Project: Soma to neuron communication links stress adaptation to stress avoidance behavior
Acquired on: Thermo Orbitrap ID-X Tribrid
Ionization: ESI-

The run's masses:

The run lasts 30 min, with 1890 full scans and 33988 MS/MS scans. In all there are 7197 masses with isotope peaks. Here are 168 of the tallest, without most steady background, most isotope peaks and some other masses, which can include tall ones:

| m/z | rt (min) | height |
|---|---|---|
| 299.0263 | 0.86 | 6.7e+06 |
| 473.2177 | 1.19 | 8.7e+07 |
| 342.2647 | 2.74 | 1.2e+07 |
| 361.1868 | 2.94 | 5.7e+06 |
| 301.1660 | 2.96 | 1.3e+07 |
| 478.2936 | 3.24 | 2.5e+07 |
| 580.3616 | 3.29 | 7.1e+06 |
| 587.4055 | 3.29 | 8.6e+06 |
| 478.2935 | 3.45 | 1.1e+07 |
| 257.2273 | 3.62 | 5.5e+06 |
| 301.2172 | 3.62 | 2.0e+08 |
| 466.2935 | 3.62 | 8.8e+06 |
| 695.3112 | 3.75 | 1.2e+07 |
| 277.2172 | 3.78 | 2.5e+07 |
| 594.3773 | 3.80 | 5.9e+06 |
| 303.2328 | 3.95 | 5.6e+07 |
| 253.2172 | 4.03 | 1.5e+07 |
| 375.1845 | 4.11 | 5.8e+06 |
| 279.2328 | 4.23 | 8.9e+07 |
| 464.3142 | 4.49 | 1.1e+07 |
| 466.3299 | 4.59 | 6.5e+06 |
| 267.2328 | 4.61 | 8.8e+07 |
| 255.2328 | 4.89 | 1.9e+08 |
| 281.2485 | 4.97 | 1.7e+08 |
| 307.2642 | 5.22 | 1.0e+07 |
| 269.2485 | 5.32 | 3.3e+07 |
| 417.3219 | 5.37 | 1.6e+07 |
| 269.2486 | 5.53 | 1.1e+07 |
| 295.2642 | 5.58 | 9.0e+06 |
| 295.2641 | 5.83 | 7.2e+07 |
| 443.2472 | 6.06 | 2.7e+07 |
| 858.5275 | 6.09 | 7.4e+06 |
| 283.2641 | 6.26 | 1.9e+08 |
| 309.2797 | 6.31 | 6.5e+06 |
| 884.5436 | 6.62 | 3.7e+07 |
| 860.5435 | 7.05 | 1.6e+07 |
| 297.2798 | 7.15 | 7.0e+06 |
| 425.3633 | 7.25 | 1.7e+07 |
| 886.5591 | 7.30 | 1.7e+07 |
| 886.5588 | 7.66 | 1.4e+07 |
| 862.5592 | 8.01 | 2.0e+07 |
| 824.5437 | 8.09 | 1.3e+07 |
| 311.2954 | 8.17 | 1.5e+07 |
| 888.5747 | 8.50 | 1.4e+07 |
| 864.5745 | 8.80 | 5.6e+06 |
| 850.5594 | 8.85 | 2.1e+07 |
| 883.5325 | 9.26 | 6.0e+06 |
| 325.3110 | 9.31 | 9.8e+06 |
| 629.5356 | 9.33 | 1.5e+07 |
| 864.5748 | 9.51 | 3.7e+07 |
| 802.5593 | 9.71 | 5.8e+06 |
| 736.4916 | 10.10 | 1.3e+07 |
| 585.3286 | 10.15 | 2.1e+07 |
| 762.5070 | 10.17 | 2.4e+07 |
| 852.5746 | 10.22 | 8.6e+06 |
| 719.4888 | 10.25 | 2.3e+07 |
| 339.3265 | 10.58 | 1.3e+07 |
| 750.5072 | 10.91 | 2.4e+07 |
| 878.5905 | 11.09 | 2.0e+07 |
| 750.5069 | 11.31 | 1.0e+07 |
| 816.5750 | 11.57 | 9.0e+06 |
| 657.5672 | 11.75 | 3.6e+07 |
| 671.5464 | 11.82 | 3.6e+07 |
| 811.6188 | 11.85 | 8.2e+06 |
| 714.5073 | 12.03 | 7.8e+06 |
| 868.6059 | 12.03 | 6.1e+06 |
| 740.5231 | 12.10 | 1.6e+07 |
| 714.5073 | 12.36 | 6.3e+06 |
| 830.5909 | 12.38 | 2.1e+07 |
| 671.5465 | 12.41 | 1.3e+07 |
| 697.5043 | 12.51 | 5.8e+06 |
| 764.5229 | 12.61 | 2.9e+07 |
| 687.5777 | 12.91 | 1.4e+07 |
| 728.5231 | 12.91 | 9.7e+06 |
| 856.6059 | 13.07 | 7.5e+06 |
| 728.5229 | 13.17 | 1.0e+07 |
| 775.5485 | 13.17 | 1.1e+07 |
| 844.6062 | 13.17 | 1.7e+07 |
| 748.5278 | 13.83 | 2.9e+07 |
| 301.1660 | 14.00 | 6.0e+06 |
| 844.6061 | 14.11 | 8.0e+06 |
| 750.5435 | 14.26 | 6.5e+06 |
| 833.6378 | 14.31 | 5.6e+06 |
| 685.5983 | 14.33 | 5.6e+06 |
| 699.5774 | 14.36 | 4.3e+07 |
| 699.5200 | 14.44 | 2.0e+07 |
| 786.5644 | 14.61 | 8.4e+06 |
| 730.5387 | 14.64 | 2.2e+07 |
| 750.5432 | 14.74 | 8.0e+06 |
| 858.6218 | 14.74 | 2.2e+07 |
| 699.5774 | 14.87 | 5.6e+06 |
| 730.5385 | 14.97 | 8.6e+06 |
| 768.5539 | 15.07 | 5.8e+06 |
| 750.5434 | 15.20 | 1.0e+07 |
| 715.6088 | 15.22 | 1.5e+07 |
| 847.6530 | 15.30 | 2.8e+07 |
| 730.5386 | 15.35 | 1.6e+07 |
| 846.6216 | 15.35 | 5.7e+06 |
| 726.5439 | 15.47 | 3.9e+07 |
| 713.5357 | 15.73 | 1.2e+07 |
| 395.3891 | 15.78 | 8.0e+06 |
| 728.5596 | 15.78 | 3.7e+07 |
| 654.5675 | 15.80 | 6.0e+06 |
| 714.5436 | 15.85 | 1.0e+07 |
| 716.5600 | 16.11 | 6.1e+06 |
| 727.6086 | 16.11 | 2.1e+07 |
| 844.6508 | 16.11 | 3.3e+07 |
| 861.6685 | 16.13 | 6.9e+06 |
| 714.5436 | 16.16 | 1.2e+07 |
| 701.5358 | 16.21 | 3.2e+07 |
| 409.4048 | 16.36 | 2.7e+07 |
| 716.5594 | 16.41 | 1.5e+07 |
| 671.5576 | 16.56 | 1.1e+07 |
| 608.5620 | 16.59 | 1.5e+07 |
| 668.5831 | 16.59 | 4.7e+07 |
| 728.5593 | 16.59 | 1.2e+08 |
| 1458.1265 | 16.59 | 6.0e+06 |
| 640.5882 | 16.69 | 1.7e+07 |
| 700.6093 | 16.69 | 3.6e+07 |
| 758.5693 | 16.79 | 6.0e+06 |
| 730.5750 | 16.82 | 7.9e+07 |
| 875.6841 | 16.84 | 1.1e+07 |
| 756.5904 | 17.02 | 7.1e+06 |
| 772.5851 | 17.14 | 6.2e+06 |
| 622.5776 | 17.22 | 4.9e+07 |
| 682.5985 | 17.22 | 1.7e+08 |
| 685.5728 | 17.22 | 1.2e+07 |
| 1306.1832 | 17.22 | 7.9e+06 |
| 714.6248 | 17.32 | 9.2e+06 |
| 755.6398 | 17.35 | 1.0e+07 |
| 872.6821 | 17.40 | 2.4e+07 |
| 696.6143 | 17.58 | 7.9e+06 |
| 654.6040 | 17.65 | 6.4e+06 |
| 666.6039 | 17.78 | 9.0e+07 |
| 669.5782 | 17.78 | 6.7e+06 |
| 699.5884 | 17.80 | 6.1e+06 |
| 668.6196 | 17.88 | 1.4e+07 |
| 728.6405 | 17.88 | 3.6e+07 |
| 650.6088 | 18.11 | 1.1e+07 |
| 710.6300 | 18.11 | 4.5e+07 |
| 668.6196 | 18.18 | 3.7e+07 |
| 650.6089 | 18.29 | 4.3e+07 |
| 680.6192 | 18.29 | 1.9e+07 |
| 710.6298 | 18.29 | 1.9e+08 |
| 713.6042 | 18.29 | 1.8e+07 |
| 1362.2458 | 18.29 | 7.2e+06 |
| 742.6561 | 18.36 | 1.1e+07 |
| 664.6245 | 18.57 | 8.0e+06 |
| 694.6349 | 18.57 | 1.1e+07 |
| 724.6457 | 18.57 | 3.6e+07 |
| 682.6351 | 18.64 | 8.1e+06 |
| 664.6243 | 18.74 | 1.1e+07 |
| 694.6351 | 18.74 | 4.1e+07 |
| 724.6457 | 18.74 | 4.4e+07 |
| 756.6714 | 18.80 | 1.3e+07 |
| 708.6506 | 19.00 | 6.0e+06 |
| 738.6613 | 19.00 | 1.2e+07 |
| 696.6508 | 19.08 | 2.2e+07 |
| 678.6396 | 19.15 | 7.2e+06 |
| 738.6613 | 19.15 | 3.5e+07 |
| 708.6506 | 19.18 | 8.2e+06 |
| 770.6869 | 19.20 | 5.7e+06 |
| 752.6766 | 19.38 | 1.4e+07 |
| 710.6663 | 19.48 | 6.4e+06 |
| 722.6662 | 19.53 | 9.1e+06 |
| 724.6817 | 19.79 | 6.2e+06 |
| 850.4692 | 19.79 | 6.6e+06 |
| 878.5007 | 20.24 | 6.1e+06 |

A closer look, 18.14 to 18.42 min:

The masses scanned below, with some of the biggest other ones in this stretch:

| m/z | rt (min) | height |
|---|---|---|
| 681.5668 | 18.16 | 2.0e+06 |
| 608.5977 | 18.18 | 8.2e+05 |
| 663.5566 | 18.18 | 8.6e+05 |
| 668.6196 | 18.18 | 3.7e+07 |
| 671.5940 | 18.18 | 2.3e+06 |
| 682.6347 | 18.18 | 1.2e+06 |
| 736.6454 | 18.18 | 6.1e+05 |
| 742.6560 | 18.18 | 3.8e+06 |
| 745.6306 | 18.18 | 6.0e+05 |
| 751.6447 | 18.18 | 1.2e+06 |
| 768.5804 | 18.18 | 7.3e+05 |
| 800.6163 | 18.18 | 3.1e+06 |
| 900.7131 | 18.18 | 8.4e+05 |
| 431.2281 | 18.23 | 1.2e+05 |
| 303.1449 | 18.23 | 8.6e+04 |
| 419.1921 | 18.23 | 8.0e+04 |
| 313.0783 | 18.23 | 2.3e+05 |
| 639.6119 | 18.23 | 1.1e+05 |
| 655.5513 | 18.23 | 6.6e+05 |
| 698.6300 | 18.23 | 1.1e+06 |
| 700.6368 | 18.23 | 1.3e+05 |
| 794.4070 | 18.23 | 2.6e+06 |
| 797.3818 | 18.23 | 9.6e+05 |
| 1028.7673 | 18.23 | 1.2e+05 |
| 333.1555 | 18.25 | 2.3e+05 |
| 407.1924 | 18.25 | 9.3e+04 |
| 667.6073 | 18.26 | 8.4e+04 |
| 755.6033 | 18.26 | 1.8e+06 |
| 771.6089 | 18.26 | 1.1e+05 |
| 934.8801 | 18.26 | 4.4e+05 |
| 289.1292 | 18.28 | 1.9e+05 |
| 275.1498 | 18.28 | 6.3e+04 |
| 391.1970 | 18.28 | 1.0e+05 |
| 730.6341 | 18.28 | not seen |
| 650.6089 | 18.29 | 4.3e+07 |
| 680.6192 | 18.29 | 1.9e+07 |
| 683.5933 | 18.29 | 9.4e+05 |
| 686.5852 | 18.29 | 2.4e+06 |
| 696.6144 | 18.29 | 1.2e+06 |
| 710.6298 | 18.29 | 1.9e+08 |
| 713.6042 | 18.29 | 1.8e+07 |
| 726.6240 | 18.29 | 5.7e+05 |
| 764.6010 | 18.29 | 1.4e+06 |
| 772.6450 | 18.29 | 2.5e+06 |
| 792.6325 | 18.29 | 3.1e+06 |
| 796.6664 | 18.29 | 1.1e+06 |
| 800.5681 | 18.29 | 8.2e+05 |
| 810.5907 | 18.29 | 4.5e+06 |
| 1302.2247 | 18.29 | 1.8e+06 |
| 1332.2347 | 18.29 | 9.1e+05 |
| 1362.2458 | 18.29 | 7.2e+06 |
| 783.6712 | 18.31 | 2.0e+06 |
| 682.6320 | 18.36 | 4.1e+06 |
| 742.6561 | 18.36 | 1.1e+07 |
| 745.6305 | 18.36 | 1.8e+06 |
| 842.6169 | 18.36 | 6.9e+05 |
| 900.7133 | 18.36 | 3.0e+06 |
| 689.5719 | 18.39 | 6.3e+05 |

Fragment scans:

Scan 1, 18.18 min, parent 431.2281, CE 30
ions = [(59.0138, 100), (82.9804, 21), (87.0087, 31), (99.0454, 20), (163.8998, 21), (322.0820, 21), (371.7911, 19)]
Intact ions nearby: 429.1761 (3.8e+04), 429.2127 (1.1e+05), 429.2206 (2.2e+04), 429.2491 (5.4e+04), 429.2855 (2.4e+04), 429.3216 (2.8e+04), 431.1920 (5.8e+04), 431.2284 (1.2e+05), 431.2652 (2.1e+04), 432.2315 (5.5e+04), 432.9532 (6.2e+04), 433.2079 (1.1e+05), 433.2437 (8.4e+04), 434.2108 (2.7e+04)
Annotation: Composition C21H35O9-; not identified further. This scan alone may not settle the call. Confidence 0.98.
Assigned peaks:
  59.0138 = C2H3O2-
  87.0087 = C3H3O3-
  99.0454 = C5H7O2-

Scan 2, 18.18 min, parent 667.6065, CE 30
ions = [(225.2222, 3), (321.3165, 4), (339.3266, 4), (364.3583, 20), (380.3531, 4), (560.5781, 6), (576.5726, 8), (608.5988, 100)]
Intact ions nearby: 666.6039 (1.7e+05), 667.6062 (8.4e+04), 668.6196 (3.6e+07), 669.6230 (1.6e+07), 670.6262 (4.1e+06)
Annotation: A weak lead: Cer 39:1;O2, C39H77NO3, [M+CH3COO]-. What was isolated is the M+1 isotope of that ion. Confidence 0.67.

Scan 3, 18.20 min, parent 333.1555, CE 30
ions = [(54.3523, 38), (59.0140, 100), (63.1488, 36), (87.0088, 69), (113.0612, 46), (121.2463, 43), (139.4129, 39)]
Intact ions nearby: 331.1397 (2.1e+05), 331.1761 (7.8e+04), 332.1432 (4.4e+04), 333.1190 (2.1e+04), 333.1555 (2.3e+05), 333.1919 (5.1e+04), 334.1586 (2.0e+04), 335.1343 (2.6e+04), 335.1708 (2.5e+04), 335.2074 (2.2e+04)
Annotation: Composition C15H25O8-; not identified further. Confidence 0.93.
Assigned peaks:
  59.0140 = C2H3O2-
  87.0088 = C3H3O3-
  113.0612 = C6H9O2-

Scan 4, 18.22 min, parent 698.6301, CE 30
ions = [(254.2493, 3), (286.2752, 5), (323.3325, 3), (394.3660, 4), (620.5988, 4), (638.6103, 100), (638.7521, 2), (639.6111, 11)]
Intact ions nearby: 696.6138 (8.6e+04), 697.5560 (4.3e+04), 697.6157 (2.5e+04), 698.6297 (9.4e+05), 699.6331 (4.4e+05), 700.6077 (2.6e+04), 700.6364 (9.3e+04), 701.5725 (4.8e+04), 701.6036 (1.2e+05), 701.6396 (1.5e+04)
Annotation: A weak lead: Cer 40:0;O3, C40H81NO4, [M+CH3COO]-. Confidence 0.57.
Assigned peaks:
  286.2752 = C17H36NO2-
  638.6103 = C40H80NO4- (loss of C2H4O2)

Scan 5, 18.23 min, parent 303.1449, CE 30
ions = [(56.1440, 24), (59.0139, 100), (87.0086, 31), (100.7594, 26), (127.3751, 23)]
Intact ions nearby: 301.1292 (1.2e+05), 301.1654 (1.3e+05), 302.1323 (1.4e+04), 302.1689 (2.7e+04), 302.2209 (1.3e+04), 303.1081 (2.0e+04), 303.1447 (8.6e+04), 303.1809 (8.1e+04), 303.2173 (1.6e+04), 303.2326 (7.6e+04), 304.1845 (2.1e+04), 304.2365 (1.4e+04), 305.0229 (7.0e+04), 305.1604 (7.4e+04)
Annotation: Composition C14H23O7-; not identified further. This scan alone may not settle the call. Confidence 0.96. The spectrum may be mixed.
Assigned peaks:
  59.0139 = C2H3O2-
  87.0086 = C3H3O3-

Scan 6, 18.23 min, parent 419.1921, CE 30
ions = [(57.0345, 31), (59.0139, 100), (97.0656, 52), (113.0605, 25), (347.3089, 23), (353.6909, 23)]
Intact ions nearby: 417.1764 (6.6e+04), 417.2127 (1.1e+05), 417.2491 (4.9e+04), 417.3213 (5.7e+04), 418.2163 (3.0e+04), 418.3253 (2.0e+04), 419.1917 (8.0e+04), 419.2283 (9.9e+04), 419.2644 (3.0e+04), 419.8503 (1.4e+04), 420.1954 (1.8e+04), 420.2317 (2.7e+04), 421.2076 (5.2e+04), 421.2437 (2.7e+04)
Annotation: Composition C19H31O10-; not identified further. This scan alone may not settle the call. Confidence 0.96. The spectrum may be mixed.
Assigned peaks:
  57.0345 = C3H5O-
  59.0139 = C2H3O2-
  97.0656 = C6H9O-
  113.0605 = C6H9O2-

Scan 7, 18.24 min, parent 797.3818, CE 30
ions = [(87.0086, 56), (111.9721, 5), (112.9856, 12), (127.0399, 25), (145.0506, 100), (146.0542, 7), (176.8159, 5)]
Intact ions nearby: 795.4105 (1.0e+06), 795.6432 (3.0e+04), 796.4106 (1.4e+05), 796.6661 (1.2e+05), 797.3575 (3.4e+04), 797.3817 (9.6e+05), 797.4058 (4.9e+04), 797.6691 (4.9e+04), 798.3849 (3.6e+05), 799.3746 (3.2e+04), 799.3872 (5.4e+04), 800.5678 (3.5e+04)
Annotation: No confident match or formula.

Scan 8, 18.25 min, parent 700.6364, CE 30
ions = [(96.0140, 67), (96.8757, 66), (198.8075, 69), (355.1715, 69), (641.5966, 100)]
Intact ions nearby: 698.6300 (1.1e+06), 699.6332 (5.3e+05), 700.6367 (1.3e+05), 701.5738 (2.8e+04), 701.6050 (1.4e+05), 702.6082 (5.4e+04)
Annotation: Ion formula probably C42H84NO6-. What was isolated is the M+2 isotope of that ion.

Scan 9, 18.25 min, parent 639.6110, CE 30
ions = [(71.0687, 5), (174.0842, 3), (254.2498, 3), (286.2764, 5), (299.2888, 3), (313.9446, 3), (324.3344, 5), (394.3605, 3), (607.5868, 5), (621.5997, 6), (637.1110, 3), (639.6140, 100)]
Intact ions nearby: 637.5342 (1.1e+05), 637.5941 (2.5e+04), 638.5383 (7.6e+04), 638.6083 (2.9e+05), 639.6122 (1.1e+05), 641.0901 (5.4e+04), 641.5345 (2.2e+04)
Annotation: Composition C40H80NO4-; not identified further. What was isolated is the M+1 isotope of that ion.

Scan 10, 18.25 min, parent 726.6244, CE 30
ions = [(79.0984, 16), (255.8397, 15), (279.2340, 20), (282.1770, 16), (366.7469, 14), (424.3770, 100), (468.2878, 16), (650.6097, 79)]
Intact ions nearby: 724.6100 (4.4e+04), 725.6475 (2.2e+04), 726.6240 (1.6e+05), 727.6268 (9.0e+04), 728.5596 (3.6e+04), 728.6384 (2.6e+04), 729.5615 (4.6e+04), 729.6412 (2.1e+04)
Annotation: Ion formula probably C43H84NO7-.

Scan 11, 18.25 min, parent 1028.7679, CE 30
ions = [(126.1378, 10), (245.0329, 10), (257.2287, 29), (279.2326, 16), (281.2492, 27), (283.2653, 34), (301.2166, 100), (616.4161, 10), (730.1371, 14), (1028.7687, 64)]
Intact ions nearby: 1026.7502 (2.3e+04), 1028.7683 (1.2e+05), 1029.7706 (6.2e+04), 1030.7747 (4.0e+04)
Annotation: Ion C61H107NO9P-, likely [M-H]- of C61H108NO9P; structure open. Confidence 0.77. Class: Glycerophospholipids.
Possible structures for C61H108NO9P [M-H]- (probability):
  CCC=CCC=CCC=CCC=CCC=CCCCC(=O)OC(COC(=O)CCCCCCCCCCCCCCCCC)COP(=O)(O)OCCNC(=O)CCCCCCCCCC=CCCCCCC (11%)
  CCC=CCC=CCC=CCC=CCC=CCCCC(=O)OCC(COP(=O)(O)OCCNC(=O)CCCCCCCC=CCCCCCCCC)OC(=O)CCCCCCCCCCCCCCCCC (10%)
  none of these (79%)
Assigned peaks:
  245.0329 = C12H7NO5-•
  279.2326 = C18H31O2-
  281.2492 = C18H33O2-
  301.2166 = C20H29O2-
  1028.7687 = precursor

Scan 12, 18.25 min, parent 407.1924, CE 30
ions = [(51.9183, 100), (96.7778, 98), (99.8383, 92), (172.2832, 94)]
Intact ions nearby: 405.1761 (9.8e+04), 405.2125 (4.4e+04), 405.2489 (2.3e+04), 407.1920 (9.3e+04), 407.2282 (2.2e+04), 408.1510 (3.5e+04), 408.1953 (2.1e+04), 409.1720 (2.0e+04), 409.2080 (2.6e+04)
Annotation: Ion formula probably C18H31O10-. This scan alone may not settle the call. Much of the strong signal is not assigned to this ion.

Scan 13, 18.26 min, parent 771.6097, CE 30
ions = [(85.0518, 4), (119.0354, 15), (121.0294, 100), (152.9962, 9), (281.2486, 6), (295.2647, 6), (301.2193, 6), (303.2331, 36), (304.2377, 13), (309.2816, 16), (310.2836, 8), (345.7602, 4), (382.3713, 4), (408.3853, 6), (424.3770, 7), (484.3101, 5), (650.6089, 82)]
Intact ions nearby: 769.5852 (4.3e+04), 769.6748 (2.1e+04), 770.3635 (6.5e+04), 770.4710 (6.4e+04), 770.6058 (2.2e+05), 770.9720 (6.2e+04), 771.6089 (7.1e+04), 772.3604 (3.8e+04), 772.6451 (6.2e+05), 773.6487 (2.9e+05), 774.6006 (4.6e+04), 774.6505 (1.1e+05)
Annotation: A weak lead: PC O-36:2, C44H86NO7P, [M-H]-. What was isolated is the M+1 isotope of that ion. Confidence 0.67. The spectrum may be mixed.

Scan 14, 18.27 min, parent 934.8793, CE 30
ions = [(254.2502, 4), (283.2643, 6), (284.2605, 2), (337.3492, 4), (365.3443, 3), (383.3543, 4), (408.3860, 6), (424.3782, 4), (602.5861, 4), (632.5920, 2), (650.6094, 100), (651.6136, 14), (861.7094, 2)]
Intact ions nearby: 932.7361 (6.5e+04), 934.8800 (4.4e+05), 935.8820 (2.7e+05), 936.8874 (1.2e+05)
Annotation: Ion formula probably C59H116NO6-. Confidence 0.82.
Assigned peaks:
  283.2643 = C18H35O2-
  424.3782 = C26H50NO3-
  650.6094 = C41H80NO4-

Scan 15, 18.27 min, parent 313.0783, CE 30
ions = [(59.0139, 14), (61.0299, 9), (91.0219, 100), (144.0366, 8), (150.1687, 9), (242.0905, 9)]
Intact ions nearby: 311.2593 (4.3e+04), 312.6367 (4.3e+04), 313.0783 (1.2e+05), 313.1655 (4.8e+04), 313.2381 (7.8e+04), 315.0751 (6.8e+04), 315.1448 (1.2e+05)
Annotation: Candidate ion formulas, none certain: C11H21O6S2- 0.27; C14H18ClN2O2S- 0.23. The spectrum may be mixed.

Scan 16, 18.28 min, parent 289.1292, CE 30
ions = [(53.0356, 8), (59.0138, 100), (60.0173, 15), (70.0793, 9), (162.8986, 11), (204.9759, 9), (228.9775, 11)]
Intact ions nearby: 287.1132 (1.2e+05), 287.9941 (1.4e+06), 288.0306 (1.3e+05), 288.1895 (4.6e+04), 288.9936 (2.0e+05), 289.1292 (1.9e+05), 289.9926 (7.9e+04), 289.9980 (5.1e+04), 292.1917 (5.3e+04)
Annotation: Ion formula probably C13H21O7-. This scan alone may not settle the call. Confidence 0.71. The spectrum may be mixed.
Assigned peaks:
  59.0138 = C2H3O2-

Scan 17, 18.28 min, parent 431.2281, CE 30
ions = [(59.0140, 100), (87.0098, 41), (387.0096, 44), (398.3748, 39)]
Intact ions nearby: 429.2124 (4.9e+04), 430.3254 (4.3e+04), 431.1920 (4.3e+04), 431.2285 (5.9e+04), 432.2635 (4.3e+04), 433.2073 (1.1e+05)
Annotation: Composition C21H35O9-; not identified further. This scan alone may not settle the call.

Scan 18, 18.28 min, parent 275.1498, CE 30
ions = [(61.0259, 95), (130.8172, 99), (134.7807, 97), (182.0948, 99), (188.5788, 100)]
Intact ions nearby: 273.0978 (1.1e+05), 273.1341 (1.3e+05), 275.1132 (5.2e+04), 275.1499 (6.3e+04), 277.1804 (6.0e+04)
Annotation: Composition C13H23O6-; not identified further. This scan alone may not settle the call. Much of the strong signal is not assigned to this ion.

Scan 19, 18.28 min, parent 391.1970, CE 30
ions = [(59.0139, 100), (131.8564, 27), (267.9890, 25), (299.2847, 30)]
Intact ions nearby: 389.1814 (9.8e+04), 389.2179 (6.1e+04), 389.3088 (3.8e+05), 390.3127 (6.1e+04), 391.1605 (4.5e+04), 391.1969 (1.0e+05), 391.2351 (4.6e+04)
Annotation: Ion formula probably C18H31O9-. Confidence 0.72.
Assigned peaks:
  59.0139 = C2H3O2-

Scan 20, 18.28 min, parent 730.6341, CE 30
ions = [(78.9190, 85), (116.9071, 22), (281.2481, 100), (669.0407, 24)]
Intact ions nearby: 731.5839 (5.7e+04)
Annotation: Ion formula probably C46H84NO5-. Much of the strong signal is not assigned to this ion.

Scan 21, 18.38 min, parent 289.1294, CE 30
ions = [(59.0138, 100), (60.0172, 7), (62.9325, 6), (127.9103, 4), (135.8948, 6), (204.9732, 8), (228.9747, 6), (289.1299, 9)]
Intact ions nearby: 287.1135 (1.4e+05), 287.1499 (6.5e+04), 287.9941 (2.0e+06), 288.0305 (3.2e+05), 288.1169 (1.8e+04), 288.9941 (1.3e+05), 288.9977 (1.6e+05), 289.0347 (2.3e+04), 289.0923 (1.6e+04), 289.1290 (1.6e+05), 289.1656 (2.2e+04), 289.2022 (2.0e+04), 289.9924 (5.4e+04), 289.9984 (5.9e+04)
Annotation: Ion formula probably C13H21O7-. This scan alone may not settle the call. Confidence 0.79. The spectrum may be mixed.
Assigned peaks:
  59.0138 = C2H3O2-
  289.1299 = precursor

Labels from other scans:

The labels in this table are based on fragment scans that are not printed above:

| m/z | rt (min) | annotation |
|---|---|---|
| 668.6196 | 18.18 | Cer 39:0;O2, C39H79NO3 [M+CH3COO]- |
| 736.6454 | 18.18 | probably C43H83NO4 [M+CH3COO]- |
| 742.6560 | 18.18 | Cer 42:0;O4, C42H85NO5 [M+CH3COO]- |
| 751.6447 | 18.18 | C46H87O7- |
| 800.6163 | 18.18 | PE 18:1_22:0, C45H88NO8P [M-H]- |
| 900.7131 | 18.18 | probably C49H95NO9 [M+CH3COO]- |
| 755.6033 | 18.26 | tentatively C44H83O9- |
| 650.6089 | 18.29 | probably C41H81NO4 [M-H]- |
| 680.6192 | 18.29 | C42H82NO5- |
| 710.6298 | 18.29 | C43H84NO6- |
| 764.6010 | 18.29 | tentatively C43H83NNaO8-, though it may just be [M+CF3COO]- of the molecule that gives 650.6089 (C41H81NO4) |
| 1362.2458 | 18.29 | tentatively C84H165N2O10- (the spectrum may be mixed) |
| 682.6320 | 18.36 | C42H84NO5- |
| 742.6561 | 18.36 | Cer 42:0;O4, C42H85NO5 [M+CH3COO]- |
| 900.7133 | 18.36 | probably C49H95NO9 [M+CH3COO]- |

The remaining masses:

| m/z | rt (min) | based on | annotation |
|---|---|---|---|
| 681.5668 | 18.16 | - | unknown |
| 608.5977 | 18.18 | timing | probably [M-H]- of the molecule that gives 668.6196 (Cer 39:0;O2) |
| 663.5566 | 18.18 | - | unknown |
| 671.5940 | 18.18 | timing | probably [M+NO3]- of the molecule that gives 668.6196 (Cer 39:0;O2) |
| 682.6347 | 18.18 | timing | probably [M-H]- of the molecule that gives 742.6560 (Cer 42:0;O4) |
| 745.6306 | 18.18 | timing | probably [M+NO3]- of the molecule that gives 742.6560 (Cer 42:0;O4) |
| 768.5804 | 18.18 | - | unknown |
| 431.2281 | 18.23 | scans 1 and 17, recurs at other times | probably C21H35O9- (perhaps background, or a peak's tail) |
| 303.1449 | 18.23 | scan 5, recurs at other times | probably C14H23O7- (the spectrum may be mixed) (perhaps background, or a peak's tail) |
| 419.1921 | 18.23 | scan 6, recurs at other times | probably C19H31O10- (the spectrum may be mixed) (perhaps background, or a peak's tail) |
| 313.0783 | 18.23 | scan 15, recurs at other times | unknown (perhaps background, or a peak's tail) |
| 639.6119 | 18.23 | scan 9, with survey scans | probably an isotope peak of 638.6085 |
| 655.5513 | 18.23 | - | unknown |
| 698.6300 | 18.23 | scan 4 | tentatively Cer 40:0;O3, C40H81NO4 [M+CH3COO]- |
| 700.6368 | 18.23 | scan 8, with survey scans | probably an isotope peak of 698.6300 |
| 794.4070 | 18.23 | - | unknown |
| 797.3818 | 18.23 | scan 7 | unknown |
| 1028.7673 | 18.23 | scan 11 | probably C61H108NO9P [M-H]- |
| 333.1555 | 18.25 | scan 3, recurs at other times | C15H25O8- (perhaps background, or a peak's tail) |
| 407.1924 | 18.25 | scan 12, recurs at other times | tentatively C18H31O10- (the spectrum may be mixed) (perhaps background, or a peak's tail) |
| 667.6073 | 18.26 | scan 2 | perhaps an isotope peak of C41H80NO5- |
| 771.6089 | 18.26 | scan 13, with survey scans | probably an isotope peak of 770.6061 |
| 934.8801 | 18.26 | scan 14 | tentatively C59H116NO6- |
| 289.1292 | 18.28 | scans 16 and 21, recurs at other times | tentatively C13H21O7- (the spectrum may be mixed) (perhaps background, or a peak's tail) |
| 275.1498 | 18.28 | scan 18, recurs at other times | probably C13H23O6- (the spectrum may be mixed) (perhaps background, or a peak's tail) |
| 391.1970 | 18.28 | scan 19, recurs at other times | tentatively C18H31O9- (perhaps background, or a peak's tail) |
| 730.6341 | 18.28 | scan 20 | tentatively C46H84NO5- (the spectrum may be mixed) (not in the survey scan, so doubtful) |
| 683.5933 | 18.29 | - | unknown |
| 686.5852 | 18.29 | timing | probably [M+Cl]- of the molecule that gives 650.6089 (C41H81NO4) |
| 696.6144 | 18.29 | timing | probably [M+HCOO]- of the molecule that gives 650.6089 (C41H81NO4) |
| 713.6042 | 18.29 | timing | probably [M+NO3]- of the molecule that gives 650.6089 (C41H81NO4) |
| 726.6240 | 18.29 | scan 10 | tentatively C43H84NO7- |
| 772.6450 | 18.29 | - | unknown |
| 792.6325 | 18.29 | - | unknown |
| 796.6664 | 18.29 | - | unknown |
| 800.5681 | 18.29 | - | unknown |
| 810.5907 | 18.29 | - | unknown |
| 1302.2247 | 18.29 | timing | probably [2M-H]- of the molecule that gives 650.6089 (C41H81NO4) |
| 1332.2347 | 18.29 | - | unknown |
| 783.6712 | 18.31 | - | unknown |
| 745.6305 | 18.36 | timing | probably [M+NO3]- of the molecule that gives 742.6561 (Cer 42:0;O4) |
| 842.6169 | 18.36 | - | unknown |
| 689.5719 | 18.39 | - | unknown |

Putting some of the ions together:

- At 18.18 min, 3 masses probably come from one molecule, Cer 39:0;O2 (C39H79NO3): 668.6196 [M+CH3COO]-, 608.5977 [M-H]- and 671.5940 [M+NO3]-.
- At 18.18 min, 3 masses probably come from one molecule, Cer 42:0;O4 (C42H85NO5): 742.6560 [M+CH3COO]-, 682.6347 [M-H]- and 745.6306 [M+NO3]-.
- At 18.29 min, 5 masses probably come from one molecule, C41H81NO4: 650.6089 [M-H]-, 696.6144 [M+HCOO]-, 686.5852 [M+Cl]-, 713.6042 [M+NO3]- and 1302.2247 [2M-H]-.
- At 18.36 min, 2 masses probably come from one molecule, Cer 42:0;O4 (C42H85NO5): 742.6561 [M+CH3COO]- and 745.6305 [M+NO3]-.